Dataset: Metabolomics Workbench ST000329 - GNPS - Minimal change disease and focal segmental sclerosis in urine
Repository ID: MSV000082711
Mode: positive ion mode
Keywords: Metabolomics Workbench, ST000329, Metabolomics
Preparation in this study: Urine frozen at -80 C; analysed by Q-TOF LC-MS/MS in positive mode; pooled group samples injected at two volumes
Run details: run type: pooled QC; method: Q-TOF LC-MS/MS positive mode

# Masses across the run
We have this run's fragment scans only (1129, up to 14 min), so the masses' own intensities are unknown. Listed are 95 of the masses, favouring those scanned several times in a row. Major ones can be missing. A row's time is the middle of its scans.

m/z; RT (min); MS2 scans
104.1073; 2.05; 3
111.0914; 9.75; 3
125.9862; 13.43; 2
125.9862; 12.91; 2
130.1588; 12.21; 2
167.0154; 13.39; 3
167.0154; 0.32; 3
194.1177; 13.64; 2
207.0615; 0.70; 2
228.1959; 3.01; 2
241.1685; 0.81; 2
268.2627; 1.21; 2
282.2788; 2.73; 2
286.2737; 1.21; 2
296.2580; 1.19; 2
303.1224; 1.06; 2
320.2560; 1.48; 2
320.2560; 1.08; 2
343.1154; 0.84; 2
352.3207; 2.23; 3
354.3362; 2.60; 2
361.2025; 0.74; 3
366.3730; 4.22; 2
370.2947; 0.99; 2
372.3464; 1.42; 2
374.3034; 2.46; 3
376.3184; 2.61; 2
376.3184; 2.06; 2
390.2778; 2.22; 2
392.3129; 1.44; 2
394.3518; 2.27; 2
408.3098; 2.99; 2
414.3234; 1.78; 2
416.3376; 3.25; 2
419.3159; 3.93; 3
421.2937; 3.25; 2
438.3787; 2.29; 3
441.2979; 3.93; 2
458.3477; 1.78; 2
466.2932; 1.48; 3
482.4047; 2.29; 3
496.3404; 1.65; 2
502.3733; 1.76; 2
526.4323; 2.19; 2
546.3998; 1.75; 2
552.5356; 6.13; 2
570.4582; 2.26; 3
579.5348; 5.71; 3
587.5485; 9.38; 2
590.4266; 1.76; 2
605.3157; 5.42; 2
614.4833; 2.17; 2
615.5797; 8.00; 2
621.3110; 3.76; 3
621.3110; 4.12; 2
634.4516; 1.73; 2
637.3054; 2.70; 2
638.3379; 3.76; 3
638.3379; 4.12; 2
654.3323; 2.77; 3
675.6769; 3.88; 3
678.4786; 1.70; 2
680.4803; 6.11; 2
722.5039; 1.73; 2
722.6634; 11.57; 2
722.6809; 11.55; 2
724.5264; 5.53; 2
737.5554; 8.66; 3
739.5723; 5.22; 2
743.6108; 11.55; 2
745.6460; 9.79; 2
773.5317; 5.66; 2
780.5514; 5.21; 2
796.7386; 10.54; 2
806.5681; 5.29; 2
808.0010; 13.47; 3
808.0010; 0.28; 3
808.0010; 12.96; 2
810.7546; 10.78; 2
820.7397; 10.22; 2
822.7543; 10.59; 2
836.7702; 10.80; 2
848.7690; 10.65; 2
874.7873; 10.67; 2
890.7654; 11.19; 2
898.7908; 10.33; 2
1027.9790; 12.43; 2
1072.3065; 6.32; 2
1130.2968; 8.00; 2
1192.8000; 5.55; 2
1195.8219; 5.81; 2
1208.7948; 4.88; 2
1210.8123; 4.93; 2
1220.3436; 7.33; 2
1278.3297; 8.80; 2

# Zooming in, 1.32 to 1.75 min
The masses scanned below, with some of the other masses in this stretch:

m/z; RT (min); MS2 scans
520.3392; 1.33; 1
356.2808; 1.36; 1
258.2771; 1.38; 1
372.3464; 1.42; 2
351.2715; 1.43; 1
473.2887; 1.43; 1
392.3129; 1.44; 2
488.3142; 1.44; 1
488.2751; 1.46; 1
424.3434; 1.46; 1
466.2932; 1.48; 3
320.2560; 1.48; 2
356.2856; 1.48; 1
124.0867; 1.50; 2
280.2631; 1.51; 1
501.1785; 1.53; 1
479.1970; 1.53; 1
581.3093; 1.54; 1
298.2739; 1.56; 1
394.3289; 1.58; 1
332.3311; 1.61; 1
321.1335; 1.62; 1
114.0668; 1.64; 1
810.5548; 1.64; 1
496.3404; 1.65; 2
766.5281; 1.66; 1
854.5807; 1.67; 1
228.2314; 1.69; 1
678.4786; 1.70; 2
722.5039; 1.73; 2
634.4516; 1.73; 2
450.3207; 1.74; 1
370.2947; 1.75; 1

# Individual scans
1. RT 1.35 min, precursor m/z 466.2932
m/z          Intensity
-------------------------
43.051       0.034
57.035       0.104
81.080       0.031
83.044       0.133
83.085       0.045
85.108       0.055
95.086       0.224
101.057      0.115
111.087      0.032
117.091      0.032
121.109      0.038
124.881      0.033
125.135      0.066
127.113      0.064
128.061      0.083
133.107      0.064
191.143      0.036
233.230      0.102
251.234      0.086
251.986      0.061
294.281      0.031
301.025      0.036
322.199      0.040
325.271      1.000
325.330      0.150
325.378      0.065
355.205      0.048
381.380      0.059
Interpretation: [M+H]+ of LPE 17:1, C22H44NO7P (rule-based lipid annotation).
Peak assignments:
  325.271 C20H37O3+ loss of C2H8NO4P
  95.086 C7H11+
  83.085 C6H11+

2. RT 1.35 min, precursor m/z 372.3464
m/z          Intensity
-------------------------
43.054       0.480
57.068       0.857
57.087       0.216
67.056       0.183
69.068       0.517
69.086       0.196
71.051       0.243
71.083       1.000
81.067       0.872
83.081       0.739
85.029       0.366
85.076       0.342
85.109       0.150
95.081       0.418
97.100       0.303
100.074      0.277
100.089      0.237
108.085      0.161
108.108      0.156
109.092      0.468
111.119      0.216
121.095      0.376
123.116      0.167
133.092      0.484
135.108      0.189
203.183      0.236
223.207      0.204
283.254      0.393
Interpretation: Tentative composition C22H46NO3+. Some main peaks are unassigned, so the spectrum may be mixed.

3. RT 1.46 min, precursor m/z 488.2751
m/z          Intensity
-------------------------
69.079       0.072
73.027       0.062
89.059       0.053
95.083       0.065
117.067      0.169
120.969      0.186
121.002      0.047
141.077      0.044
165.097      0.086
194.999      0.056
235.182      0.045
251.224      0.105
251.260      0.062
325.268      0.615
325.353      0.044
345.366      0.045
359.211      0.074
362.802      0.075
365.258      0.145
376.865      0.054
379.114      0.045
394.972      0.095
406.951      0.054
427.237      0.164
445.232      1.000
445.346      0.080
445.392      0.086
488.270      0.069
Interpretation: Elutes with scan 1, and the two masses fit one molecule, C22H44NO7P, as [M+H]+ there and [M+Na]+ here. Probably LPE 17:1, C22H44NO7P, as [M+Na]+.
Peak assignments:
  488.270 C22H44NNaO7P+ (precursor)
  445.232 C20H39NaO7P+ loss of C2H5N
  121.002 CH7NaO3P+
  120.969 C2H2O4P+
  89.059 C4H9O2+
  73.027 C3H5O2+

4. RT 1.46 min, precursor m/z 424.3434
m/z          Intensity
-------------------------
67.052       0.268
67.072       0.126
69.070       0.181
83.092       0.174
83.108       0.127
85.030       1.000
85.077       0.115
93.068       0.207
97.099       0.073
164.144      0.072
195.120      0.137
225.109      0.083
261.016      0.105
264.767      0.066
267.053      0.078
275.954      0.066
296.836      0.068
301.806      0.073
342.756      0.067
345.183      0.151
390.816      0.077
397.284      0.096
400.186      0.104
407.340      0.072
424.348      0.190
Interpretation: The ion is C25H46NO4+. Some main peaks are unassigned, so the spectrum may be mixed.

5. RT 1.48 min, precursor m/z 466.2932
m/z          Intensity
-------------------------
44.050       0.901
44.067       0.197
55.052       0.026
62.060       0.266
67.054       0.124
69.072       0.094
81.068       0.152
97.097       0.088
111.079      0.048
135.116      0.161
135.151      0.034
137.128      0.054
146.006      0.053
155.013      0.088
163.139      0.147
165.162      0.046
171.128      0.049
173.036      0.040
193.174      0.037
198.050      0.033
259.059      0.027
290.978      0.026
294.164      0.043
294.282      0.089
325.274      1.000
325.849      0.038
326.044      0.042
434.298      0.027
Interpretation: Level 3: LPE 17:1 | C22H44NO7P | [M+H]+. Double-bond position and branching are not determined.
Peak assignments:
  325.274 C20H37O3+ loss of C2H8NO4P
  135.116 C10H15+
  67.054 C5H7+
  62.060 C2H8NO+
  44.050 C2H6N+

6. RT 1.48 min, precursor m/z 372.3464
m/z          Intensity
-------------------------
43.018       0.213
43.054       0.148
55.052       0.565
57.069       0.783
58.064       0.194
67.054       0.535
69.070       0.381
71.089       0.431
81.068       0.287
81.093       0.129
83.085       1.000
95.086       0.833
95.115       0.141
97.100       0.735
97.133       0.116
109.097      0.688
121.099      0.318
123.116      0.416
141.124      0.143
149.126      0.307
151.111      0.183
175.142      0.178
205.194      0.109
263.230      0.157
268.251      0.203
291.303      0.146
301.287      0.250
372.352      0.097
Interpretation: The ion is C22H46NO3+.
Peak assignments:
  301.287 C22H37+
  291.303 C21H39+
  151.111 C10H15O+
  123.116 C9H15+
  95.086 C7H11+
  83.085 C6H11+
  69.070 C5H9+
  67.054 C5H7+
  57.069 C4H9+
  43.054 C3H7+
  43.018 C2H3O+

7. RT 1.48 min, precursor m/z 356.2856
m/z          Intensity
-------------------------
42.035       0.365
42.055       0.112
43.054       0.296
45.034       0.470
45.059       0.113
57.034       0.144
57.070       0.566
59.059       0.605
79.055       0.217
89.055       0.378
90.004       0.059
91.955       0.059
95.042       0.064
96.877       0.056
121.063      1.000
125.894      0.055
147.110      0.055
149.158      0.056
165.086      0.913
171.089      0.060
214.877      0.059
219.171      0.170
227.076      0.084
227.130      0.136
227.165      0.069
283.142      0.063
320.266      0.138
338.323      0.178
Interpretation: By mass alone: 59.059 C2H7N2+, 57.070 C4H9+, 45.034 C2H5O+, 43.054 C3H7+.

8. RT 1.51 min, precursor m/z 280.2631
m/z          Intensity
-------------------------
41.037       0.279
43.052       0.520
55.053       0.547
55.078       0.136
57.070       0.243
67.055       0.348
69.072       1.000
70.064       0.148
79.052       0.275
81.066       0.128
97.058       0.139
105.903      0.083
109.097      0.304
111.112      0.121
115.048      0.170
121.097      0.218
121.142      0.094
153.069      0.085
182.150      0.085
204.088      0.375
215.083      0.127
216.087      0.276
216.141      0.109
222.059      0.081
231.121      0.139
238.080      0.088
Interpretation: Tentative composition C18H34NO+. Some main peaks are unassigned, so the spectrum may be mixed.

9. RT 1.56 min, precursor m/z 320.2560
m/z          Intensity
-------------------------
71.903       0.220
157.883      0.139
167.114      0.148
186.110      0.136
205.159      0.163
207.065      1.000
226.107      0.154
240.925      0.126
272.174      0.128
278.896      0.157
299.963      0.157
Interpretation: The ion is C18H35NNaO2+. This ion alone may not settle the call. Some main peaks are unassigned, so the spectrum may be mixed.

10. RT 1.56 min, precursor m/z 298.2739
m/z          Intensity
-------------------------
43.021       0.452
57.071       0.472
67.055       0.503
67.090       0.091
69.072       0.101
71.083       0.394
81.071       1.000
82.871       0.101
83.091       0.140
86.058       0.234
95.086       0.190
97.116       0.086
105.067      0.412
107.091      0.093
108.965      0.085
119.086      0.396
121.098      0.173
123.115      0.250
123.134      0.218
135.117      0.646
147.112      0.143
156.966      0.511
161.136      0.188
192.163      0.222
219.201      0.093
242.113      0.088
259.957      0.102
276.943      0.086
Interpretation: The ion is C18H36NO2+.

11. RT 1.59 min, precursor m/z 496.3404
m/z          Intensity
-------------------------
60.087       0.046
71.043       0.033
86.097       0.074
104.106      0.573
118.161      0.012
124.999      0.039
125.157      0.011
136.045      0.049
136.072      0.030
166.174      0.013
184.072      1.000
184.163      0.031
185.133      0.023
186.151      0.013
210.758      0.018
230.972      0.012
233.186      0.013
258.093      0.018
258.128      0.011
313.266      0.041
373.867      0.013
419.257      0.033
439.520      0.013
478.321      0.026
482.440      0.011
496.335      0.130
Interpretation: [M+H]+ of LPC 16:0, C24H50NO7P (rule-based lipid annotation). Branching and the place of the chain on the backbone are not determined.
Peak assignments:
  496.335 C24H51NO7P+ (precursor)
  184.072 C5H15NO4P+
  104.106 C5H14NO+
  86.097 C5H12N+

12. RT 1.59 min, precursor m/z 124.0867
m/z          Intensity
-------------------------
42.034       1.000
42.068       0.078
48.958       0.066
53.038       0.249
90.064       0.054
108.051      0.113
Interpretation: The ion is C6H10N3+.
Peak assignments:
  53.038 C4H5+ loss of C2H5N3
  42.034 C2H4N+ loss of C4H6N2
Candidates for C6H9N3 [M+H]+, with the chance of each:
  3,5-Dimethylpyrazin-2-amine, Cc1cnc(N)c(C)n1: 0.14
  Ampyzine, CN(C)c1cnccn1: 0.06
  other: 0.80

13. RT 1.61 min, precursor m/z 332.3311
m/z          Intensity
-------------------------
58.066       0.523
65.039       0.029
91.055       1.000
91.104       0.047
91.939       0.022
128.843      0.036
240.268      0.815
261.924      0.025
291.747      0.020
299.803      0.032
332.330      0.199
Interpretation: [M]+ of C23H42N; a weak lead is Benzyl-dimethyl-tetradecylammonium, CCCCCCCCCCCCCC[N+](C)(C)Cc1ccccc1 or something close to it. Likely class: Benzene and substituted derivatives. A better scan would help confirm this.
Peak assignments:
  332.330 C23H42N+ (precursor)
  240.268 C16H34N+ loss of C7H8
  91.055 C7H7+
Candidates for C23H42N [M]+, with the chance of each:
  Benzyl-dimethyl-tetradecylammonium, CCCCCCCCCCCCCC[N+](C)(C)Cc1ccccc1: 0.27
  other: 0.73

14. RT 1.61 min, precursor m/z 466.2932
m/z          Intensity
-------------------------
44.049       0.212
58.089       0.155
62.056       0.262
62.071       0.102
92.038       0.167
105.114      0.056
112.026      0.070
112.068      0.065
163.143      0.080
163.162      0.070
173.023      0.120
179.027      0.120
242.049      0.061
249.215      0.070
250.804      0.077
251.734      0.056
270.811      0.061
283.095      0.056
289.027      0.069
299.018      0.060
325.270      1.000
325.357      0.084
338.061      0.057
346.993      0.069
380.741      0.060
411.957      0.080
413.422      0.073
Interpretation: Level 3: LPE 17:1 | C22H44NO7P | [M+H]+.
Peak assignments:
  283.095 C10H20O7P+ loss of C12H25N
  44.049 C2H6N+

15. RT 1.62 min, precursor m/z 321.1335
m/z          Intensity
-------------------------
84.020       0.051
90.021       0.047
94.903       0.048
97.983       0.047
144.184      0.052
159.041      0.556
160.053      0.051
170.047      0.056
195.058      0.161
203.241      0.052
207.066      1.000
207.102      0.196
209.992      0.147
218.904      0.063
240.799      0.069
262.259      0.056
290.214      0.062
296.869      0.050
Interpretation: The ion is C17H21O6+.

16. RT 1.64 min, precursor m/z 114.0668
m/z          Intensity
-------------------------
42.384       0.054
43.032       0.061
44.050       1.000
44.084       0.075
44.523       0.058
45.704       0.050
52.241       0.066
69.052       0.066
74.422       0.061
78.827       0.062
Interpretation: The ion is C4H8N3O+. A better scan would help confirm this.

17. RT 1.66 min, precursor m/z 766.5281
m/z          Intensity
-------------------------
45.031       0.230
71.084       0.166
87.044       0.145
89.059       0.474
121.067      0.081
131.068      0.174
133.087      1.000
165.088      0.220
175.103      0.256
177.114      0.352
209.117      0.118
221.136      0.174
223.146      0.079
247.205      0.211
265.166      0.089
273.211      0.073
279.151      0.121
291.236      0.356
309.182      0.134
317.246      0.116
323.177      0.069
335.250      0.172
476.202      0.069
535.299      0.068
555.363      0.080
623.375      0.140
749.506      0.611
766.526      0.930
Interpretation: Tentative composition C39H76NO13+.

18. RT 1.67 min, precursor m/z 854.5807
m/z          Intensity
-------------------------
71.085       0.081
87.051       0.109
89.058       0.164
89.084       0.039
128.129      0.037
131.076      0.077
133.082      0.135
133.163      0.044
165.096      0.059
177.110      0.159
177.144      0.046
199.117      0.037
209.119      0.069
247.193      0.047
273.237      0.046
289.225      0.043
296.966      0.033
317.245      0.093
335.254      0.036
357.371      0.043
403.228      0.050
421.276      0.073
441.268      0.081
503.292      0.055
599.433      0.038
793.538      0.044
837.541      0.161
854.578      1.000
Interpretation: Tentative composition C43H84NO15+. This spectrum alone may not be enough to confirm it.

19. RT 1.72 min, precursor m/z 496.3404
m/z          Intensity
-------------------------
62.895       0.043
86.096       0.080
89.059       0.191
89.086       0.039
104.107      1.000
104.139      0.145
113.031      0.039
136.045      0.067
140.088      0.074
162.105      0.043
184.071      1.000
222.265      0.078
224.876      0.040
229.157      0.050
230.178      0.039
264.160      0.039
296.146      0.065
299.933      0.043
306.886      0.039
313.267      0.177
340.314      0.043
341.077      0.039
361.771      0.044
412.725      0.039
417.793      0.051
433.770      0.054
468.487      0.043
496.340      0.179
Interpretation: Fragments are those of a lysophosphatidylcholine. Mass fits LPC 16:0, C24H50NO7P, as [M+H]+.
Peak assignments:
  496.340 C24H51NO7P+ (precursor)
  229.157 C16H21O+
  104.107 C5H14NO+
  86.096 C5H12N+

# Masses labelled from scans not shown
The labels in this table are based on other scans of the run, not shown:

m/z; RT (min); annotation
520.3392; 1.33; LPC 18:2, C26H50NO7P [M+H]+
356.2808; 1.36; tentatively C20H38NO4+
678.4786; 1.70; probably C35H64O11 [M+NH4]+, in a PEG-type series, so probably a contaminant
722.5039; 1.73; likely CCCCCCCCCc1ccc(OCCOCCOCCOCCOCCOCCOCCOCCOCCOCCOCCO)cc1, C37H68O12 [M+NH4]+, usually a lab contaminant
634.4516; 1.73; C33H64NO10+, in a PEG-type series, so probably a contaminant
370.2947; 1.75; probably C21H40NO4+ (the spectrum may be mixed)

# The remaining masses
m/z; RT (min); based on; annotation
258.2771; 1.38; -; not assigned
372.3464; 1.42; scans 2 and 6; tentatively C22H46NO3+ (the spectrum may be mixed)
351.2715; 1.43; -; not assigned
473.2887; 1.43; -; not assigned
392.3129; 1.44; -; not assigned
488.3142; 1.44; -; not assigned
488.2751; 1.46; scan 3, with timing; probably [M+Na]+ of the molecule that gives 466.2932 (LPE 17:1)
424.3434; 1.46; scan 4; probably C25H46NO4+ (the spectrum may be mixed)
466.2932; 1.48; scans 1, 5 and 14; LPE 17:1, C22H44NO7P [M+H]+
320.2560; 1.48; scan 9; probably C18H35NNaO2+ (the spectrum may be mixed)
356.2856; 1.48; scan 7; not assigned
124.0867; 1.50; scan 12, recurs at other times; C6H10N3+ (perhaps background, or a peak's tail)
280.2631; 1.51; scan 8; tentatively C18H34NO+ (the spectrum may be mixed)
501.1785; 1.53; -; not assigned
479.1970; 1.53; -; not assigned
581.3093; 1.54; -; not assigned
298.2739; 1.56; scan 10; probably C18H36NO2+
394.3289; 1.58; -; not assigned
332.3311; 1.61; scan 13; tentatively Benzyl-dimethyl-tetradecylammonium or an isomer, C23H42N [M]+, usually a lab contaminant
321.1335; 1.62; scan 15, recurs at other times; probably C17H21O6+ (perhaps background, or a peak's tail)
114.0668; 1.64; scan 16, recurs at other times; probably C4H8N3O+ (perhaps background, or a peak's tail)
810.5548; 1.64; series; probably an ethoxylated polymer, in a series 44.026 Da apart in neutral mass
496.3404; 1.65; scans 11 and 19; LPC 16:0, C24H50NO7P [M+H]+
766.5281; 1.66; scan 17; tentatively C39H76NO13+, in a PEG-type series, so probably a contaminant
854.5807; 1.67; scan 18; tentatively C43H84NO15+, in a PEG-type series, so probably a contaminant
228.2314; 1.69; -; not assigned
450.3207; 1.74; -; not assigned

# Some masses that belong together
- At 1.48 min, 2 masses probably come from one molecule, LPE 17:1 (C22H44NO7P): 466.2932 [M+H]+ and 488.2751 [M+Na]+.